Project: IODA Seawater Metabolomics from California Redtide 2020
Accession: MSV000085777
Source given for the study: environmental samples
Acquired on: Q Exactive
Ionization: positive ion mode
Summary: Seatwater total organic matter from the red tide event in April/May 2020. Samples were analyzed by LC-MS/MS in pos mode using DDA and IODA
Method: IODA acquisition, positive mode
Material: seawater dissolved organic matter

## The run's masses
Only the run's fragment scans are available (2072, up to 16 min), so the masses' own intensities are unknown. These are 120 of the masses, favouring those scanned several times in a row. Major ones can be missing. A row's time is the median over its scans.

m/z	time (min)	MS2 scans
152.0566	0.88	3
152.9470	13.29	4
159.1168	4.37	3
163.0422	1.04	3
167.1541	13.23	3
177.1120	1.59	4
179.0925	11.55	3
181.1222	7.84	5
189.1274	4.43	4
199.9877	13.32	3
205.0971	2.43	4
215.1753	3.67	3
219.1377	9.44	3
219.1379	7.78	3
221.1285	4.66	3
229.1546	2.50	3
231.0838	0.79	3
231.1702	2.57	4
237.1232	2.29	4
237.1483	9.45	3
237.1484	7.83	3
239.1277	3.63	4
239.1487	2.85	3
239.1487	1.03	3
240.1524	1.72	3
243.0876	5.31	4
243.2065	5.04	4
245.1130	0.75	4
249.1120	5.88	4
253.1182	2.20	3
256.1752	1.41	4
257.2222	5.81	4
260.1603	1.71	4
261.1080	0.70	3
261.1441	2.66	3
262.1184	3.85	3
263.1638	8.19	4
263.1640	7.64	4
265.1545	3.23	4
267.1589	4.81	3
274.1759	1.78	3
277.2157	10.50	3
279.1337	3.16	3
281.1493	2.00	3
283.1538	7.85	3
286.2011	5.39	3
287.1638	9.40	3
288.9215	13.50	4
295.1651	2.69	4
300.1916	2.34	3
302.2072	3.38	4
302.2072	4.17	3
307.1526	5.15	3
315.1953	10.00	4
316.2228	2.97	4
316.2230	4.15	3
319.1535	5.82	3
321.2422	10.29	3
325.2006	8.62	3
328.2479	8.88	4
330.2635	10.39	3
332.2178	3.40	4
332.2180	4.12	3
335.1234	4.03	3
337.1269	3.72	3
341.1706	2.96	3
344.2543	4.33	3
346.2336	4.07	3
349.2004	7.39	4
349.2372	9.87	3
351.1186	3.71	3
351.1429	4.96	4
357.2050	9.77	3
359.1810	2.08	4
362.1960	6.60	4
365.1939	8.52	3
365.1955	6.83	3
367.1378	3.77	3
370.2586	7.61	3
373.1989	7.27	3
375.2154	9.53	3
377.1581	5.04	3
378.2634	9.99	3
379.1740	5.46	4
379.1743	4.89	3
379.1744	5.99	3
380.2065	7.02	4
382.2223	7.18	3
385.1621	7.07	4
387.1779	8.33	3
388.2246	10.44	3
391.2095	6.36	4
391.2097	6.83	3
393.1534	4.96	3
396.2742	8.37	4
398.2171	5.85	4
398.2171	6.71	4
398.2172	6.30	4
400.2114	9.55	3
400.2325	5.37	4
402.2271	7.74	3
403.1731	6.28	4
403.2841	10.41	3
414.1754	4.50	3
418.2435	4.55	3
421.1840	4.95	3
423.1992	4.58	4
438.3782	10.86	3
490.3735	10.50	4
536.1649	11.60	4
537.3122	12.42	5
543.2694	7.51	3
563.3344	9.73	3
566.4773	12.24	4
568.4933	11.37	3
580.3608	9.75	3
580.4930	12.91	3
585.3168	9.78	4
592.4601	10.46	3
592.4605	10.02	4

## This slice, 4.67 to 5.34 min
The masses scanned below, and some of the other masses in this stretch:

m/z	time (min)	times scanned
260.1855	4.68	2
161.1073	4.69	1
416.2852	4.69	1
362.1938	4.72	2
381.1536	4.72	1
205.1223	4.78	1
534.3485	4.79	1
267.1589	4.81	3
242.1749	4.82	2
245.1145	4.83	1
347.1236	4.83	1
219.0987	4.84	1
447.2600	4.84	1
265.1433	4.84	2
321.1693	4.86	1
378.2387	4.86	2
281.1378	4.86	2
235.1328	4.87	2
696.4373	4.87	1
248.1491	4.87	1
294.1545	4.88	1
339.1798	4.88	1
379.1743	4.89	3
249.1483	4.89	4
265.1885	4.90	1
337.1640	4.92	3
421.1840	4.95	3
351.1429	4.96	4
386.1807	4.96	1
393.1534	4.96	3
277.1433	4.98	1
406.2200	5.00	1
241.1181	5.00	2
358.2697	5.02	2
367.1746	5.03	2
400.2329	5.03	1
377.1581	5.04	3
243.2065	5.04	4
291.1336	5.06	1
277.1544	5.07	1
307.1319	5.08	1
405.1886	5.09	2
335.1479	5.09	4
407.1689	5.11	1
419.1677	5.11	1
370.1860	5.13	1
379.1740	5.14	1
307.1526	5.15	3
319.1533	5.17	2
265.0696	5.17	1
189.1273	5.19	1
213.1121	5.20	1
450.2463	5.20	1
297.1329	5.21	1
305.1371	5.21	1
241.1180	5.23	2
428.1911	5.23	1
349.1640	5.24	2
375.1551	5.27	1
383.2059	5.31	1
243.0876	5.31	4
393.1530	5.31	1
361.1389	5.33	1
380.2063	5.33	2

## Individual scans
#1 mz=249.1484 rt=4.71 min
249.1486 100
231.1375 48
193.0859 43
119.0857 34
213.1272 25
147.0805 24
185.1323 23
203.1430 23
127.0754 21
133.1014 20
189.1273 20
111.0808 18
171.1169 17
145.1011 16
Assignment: Ion formula C15H21O3+; adduct and structure open. Confidence 1.00.
Peaks:
m/z 111.0808 C7H11O+
m/z 119.0857 C9H11+
m/z 127.0754 C7H11O2+
m/z 147.0805 C10H11O+
m/z 171.1169 C13H15+ (C2H6O3 lost)
m/z 185.1323 C14H17+ (CH2O2 + H2O lost)
m/z 189.1273 C13H17O+ (C2H4O2 lost)
m/z 193.0859 C11H13O3+ (C4H8 lost)
m/z 203.1430 C14H19O+ (CH2O2 lost)
m/z 213.1272 C15H17O+ (2 H2O lost)
m/z 231.1375 C15H19O2+ (H2O lost)
m/z 249.1486 C15H21O3+ precursor

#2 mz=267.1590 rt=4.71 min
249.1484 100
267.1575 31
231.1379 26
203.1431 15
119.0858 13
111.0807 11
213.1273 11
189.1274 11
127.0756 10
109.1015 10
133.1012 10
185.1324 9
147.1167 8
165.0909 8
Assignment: Ion formula C15H23O4+; adduct and structure open. Confidence 1.00. Likely class: Prenol lipids.
Peaks:
m/z 109.1015 C8H13+
m/z 111.0807 C7H11O+
m/z 119.0858 C9H11+
m/z 127.0756 C7H11O2+
m/z 147.1167 C11H15+
m/z 165.0909 C10H13O2+
m/z 185.1324 C14H17+
m/z 189.1274 C13H17O+ (C2H6O3 lost)
m/z 203.1431 C14H19O+ (CH2O2 + H2O lost)
m/z 213.1273 C15H17O+ (3 H2O lost)
m/z 231.1379 C15H19O2+ (2 H2O lost)
m/z 249.1484 C15H21O3+ (H2O lost)
m/z 267.1575 C15H23O4+ precursor

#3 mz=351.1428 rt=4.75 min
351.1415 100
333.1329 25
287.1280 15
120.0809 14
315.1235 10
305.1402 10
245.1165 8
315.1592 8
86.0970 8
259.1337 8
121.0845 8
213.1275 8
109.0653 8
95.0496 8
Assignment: Losses from the precursor: H2O to 333.1329, 2 H2O to 315.1235, CH2O2 + H2O to 287.1280. Fragments with one fitting formula: 120.0809 C8H10N+, 109.0653 C7H9O+, 95.0496 C6H7O+, 86.0970 C5H12N+. Possible markers: 120.0809 (phenylalanine immonium), 86.0970 (leucine or isoleucine immonium).

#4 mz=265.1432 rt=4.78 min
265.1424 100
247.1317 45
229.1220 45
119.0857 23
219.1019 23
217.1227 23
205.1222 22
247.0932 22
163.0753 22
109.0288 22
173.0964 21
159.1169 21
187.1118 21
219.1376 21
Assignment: C15H21O4+; most likely C15H20O4 as [M+H]+. No structure assigned. Confidence 0.79.
Peaks:
m/z 109.0288 C6H5O2+
m/z 119.0857 C9H11+
m/z 159.1169 C12H15+
m/z 163.0753 C10H11O2+
m/z 173.0964 C12H13O+ (C3H8O3 lost)
m/z 187.1118 C13H15O+ (C2H6O3 lost)
m/z 205.1222 C13H17O2+ (C2H4O2 lost)
m/z 217.1227 C14H17O2+ (CH4O2 lost)
m/z 219.1019 C13H15O3+ (C2H6O lost)
m/z 219.1376 C14H19O2+ (CH2O2 lost)
m/z 229.1220 C15H17O2+ (2 H2O lost)
m/z 265.1424 C15H21O4+ precursor

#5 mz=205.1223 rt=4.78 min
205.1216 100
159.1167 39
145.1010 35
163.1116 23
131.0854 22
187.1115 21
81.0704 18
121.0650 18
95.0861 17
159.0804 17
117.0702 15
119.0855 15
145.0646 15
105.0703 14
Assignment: Ion formula C13H17O2+; adduct and structure open. Confidence 1.00.
Peaks:
m/z 81.0704 C6H9+
m/z 95.0861 C7H11+
m/z 105.0703 C8H9+
m/z 117.0702 C9H9+ (C4H8O2 lost)
m/z 119.0855 C9H11+ (C4H6O2 lost)
m/z 121.0650 C8H9O+ (C5H8O lost)
m/z 145.0646 C10H9O+ (C3H8O lost)
m/z 159.0804 C11H11O+ (C2H6O lost)
m/z 159.1167 C12H15+ (CH2O2 lost)
m/z 163.1116 C11H15O+ (C2H2O lost)
m/z 187.1115 C13H15O+ (H2O lost)
m/z 205.1216 C13H17O2+ precursor

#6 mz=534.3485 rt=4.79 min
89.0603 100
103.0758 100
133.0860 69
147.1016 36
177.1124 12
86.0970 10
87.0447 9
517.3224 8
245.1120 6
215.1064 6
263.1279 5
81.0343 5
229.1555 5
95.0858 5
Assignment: Likely COCCOCCOCCOCCOCCOCCOCCOCCOCCOCCOCCO (C23H48O12, [M+NH4]+). Confidence 0.75.
Peaks:
m/z 81.0343 C5H5O+
m/z 87.0447 C4H7O2+
m/z 89.0603 C4H9O2+
m/z 95.0858 C7H11+
m/z 103.0758 C5H11O2+ from *CCOCCOC
m/z 147.1016 C7H15O3+ from *CCOCCOCCOC
m/z 177.1124 C8H17O4+
m/z 215.1064 C14H15O2+
m/z 263.1279 C15H19O4+
m/z 517.3224 C23H49O12+ (NH3 lost)
Chance of each structure for C23H48O12 [M+NH4]+:
0.75 COCCOCCOCCOCCOCCOCCOCCOCCOCCOCCOCCO
0.25 none of these

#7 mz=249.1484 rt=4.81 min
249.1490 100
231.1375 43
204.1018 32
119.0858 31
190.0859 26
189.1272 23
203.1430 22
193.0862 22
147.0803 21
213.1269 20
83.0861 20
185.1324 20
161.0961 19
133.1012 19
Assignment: Ion formula C15H21O3+; adduct and structure open. Confidence 1.00.
Peaks:
m/z 83.0861 C6H11+
m/z 119.0858 C9H11+
m/z 147.0803 C10H11O+
m/z 161.0961 C11H13O+ (C4H8O2 lost)
m/z 185.1324 C14H17+ (CH2O2 + H2O lost)
m/z 189.1272 C13H17O+ (C2H4O2 lost)
m/z 193.0862 C11H13O3+ (C4H8 lost)
m/z 203.1430 C14H19O+ (CH2O2 lost)
m/z 213.1269 C15H17O+ (2 H2O lost)
m/z 231.1375 C15H19O2+ (H2O lost)
m/z 249.1490 C15H21O3+ precursor

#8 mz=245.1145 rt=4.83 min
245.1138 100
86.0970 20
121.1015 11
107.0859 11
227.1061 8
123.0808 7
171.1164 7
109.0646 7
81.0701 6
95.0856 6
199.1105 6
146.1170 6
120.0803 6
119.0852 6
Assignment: Losses from the precursor: CH2O2 to 199.1105. Fragments with one fitting formula: 119.0852 C9H11+, 109.0646 C7H9O+, 107.0859 C8H11+, 95.0856 C7H11+, 86.0970 C5H12N+, 81.0701 C6H9+. Possible markers: 86.0970 (leucine or isoleucine immonium).

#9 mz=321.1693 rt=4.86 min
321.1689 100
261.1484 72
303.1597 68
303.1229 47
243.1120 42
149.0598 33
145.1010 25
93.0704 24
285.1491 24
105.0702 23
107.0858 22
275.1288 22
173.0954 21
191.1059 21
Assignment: Ion formula C18H25O5+; adduct and structure open. Confidence 1.00.
Peaks:
m/z 93.0704 C7H9+
m/z 105.0702 C8H9+
m/z 107.0858 C8H11+
m/z 149.0598 C9H9O2+
m/z 173.0954 C12H13O+
m/z 261.1484 C16H21O3+ (C2H4O2 lost)
m/z 275.1288 C16H19O4+ (C2H6O lost)
m/z 285.1491 C18H21O3+ (2 H2O lost)
m/z 303.1597 C18H23O4+ (H2O lost)
m/z 321.1689 C18H25O5+ precursor

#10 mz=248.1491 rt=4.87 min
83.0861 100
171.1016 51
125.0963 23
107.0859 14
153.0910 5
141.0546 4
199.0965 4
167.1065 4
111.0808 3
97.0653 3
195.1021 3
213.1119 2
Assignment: C11H22NO5+; most likely C11H18O5 as [M+NH4]+. No structure assigned. Confidence 0.90.
Peaks:
m/z 83.0861 C6H11+
m/z 107.0859 C8H11+
m/z 125.0963 C8H13O+
m/z 153.0910 C9H13O2+
m/z 167.1065 C10H15O2+
m/z 171.1016 C9H15O3+ (C2H7NO2 lost)
m/z 199.0965 C10H15O4+

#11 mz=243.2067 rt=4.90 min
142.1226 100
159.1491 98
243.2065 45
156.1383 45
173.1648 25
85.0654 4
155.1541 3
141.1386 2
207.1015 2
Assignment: C13H27N2O2+; most likely C13H26N2O2 as [M+H]+. No structure assigned. Confidence 0.98.
Peaks:
m/z 142.1226 C8H16NO+
m/z 156.1383 C9H18NO+ (C4H9NO lost)
m/z 159.1491 C8H19N2O+ (C5H8O lost)
m/z 173.1648 C9H21N2O+ (C4H6O lost)
m/z 243.2065 C13H27N2O2+ precursor
Chance of each structure for C13H26N2O2 [M+H]+:
0.28 N-[4-(butanoylamino)butyl]-3-methylbutanamide, CCCC(=O)NCCCCNC(=O)CC(C)C
0.03 CCCCC(=O)NCCCCNC(=O)CCC (in silico)
0.69 none of these

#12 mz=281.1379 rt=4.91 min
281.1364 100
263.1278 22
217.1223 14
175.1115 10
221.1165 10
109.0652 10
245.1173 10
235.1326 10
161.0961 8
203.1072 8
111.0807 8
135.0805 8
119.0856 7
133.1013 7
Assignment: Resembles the [M+H-H2O]+ spectrum of artemisinin (CC1CCC2C(C)C(=O)OC3OC4(C)CCC1C32OO4, m/z 265.1434); the precursor differs by +O. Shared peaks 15, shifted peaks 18. That gives C15H21O5+. Treat the relationship as a lead only.
Peaks:
m/z 109.0652 C7H9O+
m/z 111.0807 C7H11O+
m/z 119.0856 C9H11+
m/z 161.0961 C11H13O+
m/z 175.1115 C12H15O+
m/z 203.1072 C13H15O2+ (C2H6O3 lost)
m/z 217.1223 C14H17O2+ (CH2O2 + H2O lost)
m/z 221.1165 C13H17O3+ (C2H4O2 lost)
m/z 235.1326 C14H19O3+ (CH2O2 lost)
m/z 245.1173 C15H17O3+ (2 H2O lost)
m/z 263.1278 C15H19O4+ (H2O lost)
m/z 281.1364 C15H21O5+ precursor

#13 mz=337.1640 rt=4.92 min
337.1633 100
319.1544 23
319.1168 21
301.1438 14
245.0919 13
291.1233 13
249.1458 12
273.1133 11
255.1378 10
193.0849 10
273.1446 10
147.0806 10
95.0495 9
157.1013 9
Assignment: Ion formula C18H25O6+; adduct and structure open. Confidence 0.94.
Peaks:
m/z 95.0495 C6H7O+
m/z 147.0806 C10H11O+
m/z 157.1013 C12H13+
m/z 255.1378 C17H19O2+
m/z 273.1133 C16H17O4+
m/z 291.1233 C16H19O5+ (C2H6O lost)
m/z 301.1438 C18H21O4+ (2 H2O lost)
m/z 319.1544 C18H23O5+ (H2O lost)
m/z 337.1633 C18H25O6+ precursor

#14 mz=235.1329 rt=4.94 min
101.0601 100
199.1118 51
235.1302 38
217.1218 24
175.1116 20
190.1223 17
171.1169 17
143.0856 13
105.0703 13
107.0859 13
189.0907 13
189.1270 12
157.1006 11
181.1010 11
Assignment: Ion formula C14H19O3+; adduct and structure open. Confidence 1.00.
Peaks:
m/z 101.0601 C5H9O2+
m/z 105.0703 C8H9+
m/z 107.0859 C8H11+
m/z 143.0856 C11H11+ (C3H8O3 lost)
m/z 157.1006 C12H13+ (C2H6O3 lost)
m/z 171.1169 C13H15+ (CH2O2 + H2O lost)
m/z 175.1116 C12H15O+ (C2H4O2 lost)
m/z 181.1010 C14H13+ (3 H2O lost)
m/z 189.0907 C12H13O2+ (C2H6O lost)
m/z 189.1270 C13H17O+ (CH2O2 lost)
m/z 199.1118 C14H15O+ (2 H2O lost)
m/z 217.1218 C14H17O2+ (H2O lost)

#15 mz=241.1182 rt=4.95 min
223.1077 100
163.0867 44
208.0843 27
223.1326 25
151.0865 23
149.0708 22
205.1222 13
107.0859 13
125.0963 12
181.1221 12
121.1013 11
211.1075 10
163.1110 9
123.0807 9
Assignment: C11H17N2O4+; most likely C11H16N2O4 as [M+H]+. No structure assigned. Confidence 0.98.
Peaks:
m/z 107.0859 C8H11+
m/z 125.0963 C8H13O+
m/z 149.0708 C8H9N2O+ (C3H8O3 lost)
m/z 151.0865 C8H11N2O+ (C3H6O3 lost)
m/z 163.0867 C9H11N2O+ (C2H6O3 lost)
m/z 208.0843 C10H12N2O3+•
m/z 211.1075 C10H15N2O3+ (CH2O lost)
m/z 223.1077 C11H15N2O3+ (H2O lost)

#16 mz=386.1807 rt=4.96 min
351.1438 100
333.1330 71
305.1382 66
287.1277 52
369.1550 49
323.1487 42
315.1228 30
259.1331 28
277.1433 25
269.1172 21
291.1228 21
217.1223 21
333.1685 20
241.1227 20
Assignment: C18H28NO8+; most likely C18H24O8 as [M+NH4]+. No structure assigned. Confidence 0.96.
Peaks:
m/z 217.1223 C14H17O2+
m/z 241.1227 C16H17O2+
m/z 259.1331 C16H19O3+
m/z 269.1172 C17H17O3+
m/z 277.1433 C16H21O4+
m/z 287.1277 C17H19O4+
m/z 291.1228 C16H19O5+
m/z 305.1382 C17H21O5+
m/z 315.1228 C18H19O5+
m/z 323.1487 C17H23O6+ (CH5NO2 lost)
m/z 333.1330 C18H21O6+ (2 H2O + NH3 lost)
m/z 351.1438 C18H23O7+ (H2O + NH3 lost)
m/z 369.1550 C18H25O8+ (NH3 lost)

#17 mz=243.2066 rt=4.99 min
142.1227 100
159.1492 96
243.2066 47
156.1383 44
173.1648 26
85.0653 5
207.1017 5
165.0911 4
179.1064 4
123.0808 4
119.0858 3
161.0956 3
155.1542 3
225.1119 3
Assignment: C13H27N2O2+; most likely C13H26N2O2 as [M+H]+. No structure assigned. Confidence 0.99.
Peaks:
m/z 85.0653 C5H9O+
m/z 142.1227 C8H16NO+
m/z 156.1383 C9H18NO+ (C4H9NO lost)
m/z 159.1492 C8H19N2O+ (C5H8O lost)
m/z 173.1648 C9H21N2O+ (C4H6O lost)
m/z 243.2066 C13H27N2O2+ precursor
Chance of each structure for C13H26N2O2 [M+H]+:
0.28 N-[4-(butanoylamino)butyl]-3-methylbutanamide, CCCC(=O)NCCCCNC(=O)CC(C)C
0.03 CCCCC(=O)NCCCCNC(=O)CCC (in silico)
0.69 none of these

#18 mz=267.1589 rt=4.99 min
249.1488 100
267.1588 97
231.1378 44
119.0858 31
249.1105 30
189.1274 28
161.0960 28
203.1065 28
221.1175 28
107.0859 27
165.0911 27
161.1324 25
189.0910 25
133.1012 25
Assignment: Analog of parthenolide (C=C1C(=O)OC2C1CCC(C)=CCCC1(C)OC21); mass difference +18.0106, +H2O. (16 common, 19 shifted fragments) Ion formula C15H23O4+. The link is tentative.
Peaks:
m/z 107.0859 C8H11+
m/z 119.0858 C9H11+
m/z 161.0960 C11H13O+
m/z 161.1324 C12H17+
m/z 165.0911 C10H13O2+
m/z 189.0910 C12H13O2+
m/z 189.1274 C13H17O+ (C2H6O3 lost)
m/z 203.1065 C13H15O2+
m/z 221.1175 C13H17O3+ (C2H6O lost)
m/z 231.1378 C15H19O2+ (2 H2O lost)
m/z 249.1488 C15H21O3+ (H2O lost)
m/z 267.1588 C15H23O4+ precursor

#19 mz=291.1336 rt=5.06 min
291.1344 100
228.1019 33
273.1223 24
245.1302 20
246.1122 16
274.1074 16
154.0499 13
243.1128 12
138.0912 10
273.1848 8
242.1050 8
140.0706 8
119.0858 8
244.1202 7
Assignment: Ion formula C15H19N2O4+; adduct and structure open. Confidence 0.99.
Peaks:
m/z 119.0858 C9H11+
m/z 138.0912 C8H12NO+
m/z 140.0706 C7H10NO2+
m/z 154.0499 C7H8NO3+
m/z 228.1019 C14H14NO2+ (CH5NO2 lost)
m/z 242.1050 C14H14N2O2+•
m/z 243.1128 C14H15N2O2+ (CH4O2 lost)
m/z 244.1202 C14H16N2O2+•
m/z 246.1122 C14H16NO3+ (CH3NO lost)
m/z 274.1074 C15H16NO4+ (NH3 lost)
m/z 291.1344 C15H19N2O4+ precursor

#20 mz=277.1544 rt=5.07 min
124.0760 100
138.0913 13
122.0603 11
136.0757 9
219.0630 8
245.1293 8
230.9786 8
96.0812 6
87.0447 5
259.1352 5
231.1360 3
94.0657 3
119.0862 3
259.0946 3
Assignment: Ion formula C15H21N2O3+; adduct and structure open. Confidence 0.98.
Peaks:
m/z 87.0447 C4H7O2+
m/z 96.0812 C6H10N+
m/z 122.0603 C7H8NO+
m/z 124.0760 C7H10NO+
m/z 136.0757 C8H10NO+
m/z 138.0913 C8H12NO+
m/z 245.1293 C14H17N2O2+ (CH4O lost)

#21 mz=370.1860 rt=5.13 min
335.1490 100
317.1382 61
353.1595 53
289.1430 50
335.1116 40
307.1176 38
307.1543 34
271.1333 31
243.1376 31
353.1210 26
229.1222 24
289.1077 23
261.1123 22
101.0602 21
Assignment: C18H28NO7+; most likely C18H24O7 as [M+NH4]+. No structure assigned. Confidence 0.95.
Peaks:
m/z 101.0602 C5H9O2+
m/z 229.1222 C15H17O2+
m/z 243.1376 C16H19O2+
m/z 261.1123 C15H17O4+
m/z 271.1333 C17H19O3+
m/z 289.1077 C16H17O5+
m/z 289.1430 C17H21O4+
m/z 307.1176 C16H19O6+
m/z 307.1543 C17H23O5+ (CH5NO2 lost)
m/z 317.1382 C18H21O5+ (2 H2O + NH3 lost)
m/z 335.1490 C18H23O6+ (H2O + NH3 lost)
m/z 353.1595 C18H25O7+ (NH3 lost)

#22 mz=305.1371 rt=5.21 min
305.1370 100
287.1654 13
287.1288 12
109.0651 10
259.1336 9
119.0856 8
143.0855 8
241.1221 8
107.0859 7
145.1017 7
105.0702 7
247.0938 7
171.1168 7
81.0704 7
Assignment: Best ion formula, uncertain: C17H21O5+. This ion alone may not settle the call. Confidence 0.74.
Peaks:
m/z 81.0704 C6H9+
m/z 105.0702 C8H9+
m/z 107.0859 C8H11+
m/z 109.0651 C7H9O+
m/z 119.0856 C9H11+
m/z 143.0855 C11H11+
m/z 171.1168 C13H15+
m/z 241.1221 C16H17O2+ (CH2O2 + H2O lost)
m/z 259.1336 C16H19O3+ (CH2O2 lost)
m/z 287.1288 C17H19O4+ (H2O lost)
m/z 305.1370 C17H21O5+ precursor

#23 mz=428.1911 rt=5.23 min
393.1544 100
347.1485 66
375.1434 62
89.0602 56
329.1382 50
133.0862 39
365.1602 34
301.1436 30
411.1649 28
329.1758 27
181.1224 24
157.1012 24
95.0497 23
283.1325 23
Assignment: C20H30NO9+; most likely C20H26O9 as [M+NH4]+. No structure assigned. Confidence 0.97.
Peaks:
m/z 89.0602 C4H9O2+
m/z 95.0497 C6H7O+
m/z 157.1012 C12H13+
m/z 181.1224 C11H17O2+
m/z 283.1325 C18H19O3+
m/z 301.1436 C18H21O4+
m/z 329.1382 C19H21O5+
m/z 347.1485 C19H23O6+
m/z 365.1602 C19H25O7+ (CH5NO2 lost)
m/z 375.1434 C20H23O7+ (2 H2O + NH3 lost)
m/z 393.1544 C20H25O8+ (H2O + NH3 lost)
m/z 411.1649 C20H27O9+ (NH3 lost)

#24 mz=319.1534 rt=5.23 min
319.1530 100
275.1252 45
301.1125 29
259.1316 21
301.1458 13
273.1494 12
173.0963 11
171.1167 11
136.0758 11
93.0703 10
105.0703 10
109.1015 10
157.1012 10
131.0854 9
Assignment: C18H23O5+; most likely C18H22O5 as [M+H]+. No structure assigned. Confidence 0.81.
Peaks:
m/z 93.0703 C7H9+
m/z 105.0703 C8H9+
m/z 109.1015 C8H13+
m/z 157.1012 C12H13+
m/z 171.1167 C13H15+
m/z 173.0963 C12H13O+
m/z 273.1494 C17H21O3+ (CH2O2 lost)
m/z 319.1530 C18H23O5+ precursor

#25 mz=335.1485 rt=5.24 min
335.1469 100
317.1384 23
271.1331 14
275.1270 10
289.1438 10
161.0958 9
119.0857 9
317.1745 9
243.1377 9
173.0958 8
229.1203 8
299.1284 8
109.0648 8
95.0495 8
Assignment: Losses from the precursor: H2O to 317.1384, CH2O2 to 289.1438, C2H4O2 to 275.1270, CH2O2 + H2O to 271.1331. Fragments with one fitting formula: 119.0857 C9H11+, 109.0648 C7H9O+, 95.0495 C6H7O+.

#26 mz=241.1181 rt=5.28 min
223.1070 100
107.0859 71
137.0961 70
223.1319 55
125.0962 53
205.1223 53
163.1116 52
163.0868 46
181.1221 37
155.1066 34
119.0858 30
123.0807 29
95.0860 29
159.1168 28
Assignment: C11H17N2O4+; most likely C11H16N2O4 as [M+H]+. No structure assigned. Confidence 0.80.
Peaks:
m/z 95.0860 C7H11+
m/z 107.0859 C8H11+
m/z 119.0858 C9H11+
m/z 125.0962 C8H13O+
m/z 137.0961 C9H13O+
m/z 155.1066 C9H15O2+ (C2H2N2O2 lost)
m/z 163.0868 C9H11N2O+ (C2H6O3 lost)
m/z 223.1070 C11H15N2O3+ (H2O lost)

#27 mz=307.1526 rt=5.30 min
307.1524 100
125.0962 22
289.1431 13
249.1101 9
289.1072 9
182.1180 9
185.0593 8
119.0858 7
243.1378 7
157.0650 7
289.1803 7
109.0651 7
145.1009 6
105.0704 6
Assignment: Losses from the precursor: H2O to 289.1431, CH2O2 + H2O to 243.1378. Fragments with one fitting formula: 125.0962 C8H13O+, 119.0858 C9H11+, 109.0651 C7H9O+, 105.0704 C8H9+.

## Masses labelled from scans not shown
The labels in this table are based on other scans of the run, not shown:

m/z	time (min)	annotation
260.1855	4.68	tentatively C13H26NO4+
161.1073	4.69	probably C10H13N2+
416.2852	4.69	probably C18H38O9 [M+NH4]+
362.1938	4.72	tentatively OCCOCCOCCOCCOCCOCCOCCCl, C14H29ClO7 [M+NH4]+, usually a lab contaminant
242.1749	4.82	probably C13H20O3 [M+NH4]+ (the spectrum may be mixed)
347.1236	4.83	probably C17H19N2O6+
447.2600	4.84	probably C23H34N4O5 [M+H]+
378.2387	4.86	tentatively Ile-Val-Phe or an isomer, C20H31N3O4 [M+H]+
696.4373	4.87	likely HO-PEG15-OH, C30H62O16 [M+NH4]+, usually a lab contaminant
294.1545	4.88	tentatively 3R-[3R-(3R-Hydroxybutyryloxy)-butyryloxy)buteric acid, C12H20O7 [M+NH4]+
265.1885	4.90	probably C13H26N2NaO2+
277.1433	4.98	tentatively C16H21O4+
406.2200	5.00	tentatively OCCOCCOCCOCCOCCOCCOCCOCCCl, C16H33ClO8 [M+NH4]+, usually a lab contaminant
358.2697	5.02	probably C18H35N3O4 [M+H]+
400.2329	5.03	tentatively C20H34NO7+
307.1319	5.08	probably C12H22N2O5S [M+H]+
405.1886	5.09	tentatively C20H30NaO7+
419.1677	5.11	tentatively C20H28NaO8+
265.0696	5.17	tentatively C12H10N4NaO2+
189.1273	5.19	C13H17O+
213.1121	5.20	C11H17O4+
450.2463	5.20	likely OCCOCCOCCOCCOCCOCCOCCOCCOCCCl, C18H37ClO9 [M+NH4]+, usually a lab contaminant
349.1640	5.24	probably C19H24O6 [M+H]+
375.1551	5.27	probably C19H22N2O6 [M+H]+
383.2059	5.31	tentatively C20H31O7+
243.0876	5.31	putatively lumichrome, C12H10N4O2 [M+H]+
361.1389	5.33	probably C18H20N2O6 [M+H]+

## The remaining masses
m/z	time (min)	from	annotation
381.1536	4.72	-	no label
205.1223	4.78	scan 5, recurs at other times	C13H17O2+ (perhaps background, or a peak's tail)
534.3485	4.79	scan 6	likely COCCOCCOCCOCCOCCOCCOCCOCCOCCOCCOCCO, C23H48O12 [M+NH4]+, usually a lab contaminant
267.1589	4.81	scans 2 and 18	C15H23O4+
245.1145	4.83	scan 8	no label
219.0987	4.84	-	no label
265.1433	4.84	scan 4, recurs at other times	probably C15H20O4 [M+H]+ (perhaps background, or a peak's tail)
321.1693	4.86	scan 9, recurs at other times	C18H25O5+ (perhaps background, or a peak's tail)
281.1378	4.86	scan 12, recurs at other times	C15H21O5+ (perhaps background, or a peak's tail)
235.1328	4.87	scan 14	C14H19O3+
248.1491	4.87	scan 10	probably C11H18O5 [M+NH4]+
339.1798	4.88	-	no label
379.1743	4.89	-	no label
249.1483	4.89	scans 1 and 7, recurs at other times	C15H21O3+ (perhaps background, or a peak's tail)
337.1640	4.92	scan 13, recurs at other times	C18H25O6+ (perhaps background, or a peak's tail)
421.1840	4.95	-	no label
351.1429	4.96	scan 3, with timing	probably [M+H-H2O]+ of the molecule that gives 386.1807 (C18H24O8)
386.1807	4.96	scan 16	probably C18H24O8 [M+NH4]+
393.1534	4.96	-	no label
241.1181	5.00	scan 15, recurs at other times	probably C11H16N2O4 [M+H]+ (perhaps background, or a peak's tail)
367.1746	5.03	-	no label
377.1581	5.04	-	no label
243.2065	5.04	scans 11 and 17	probably C13H26N2O2 [M+H]+
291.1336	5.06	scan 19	C15H19N2O4+
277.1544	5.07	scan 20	C15H21N2O3+
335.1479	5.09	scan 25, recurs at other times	no label (perhaps background, or a peak's tail)
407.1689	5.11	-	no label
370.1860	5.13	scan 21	probably C18H24O7 [M+NH4]+
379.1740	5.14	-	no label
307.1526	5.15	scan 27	no label
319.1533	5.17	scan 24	probably C18H22O5 [M+H]+
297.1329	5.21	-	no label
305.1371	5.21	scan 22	tentatively C17H21O5+
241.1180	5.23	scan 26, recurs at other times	probably C11H16N2O4 [M+H]+ (perhaps background, or a peak's tail)
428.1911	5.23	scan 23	probably C20H26O9 [M+NH4]+
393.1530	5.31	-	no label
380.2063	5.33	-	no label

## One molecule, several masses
- At 4.96 min, 2 masses probably come from one molecule, C18H24O8: 386.1807 [M+NH4]+ and 351.1429 [M+H-H2O]+.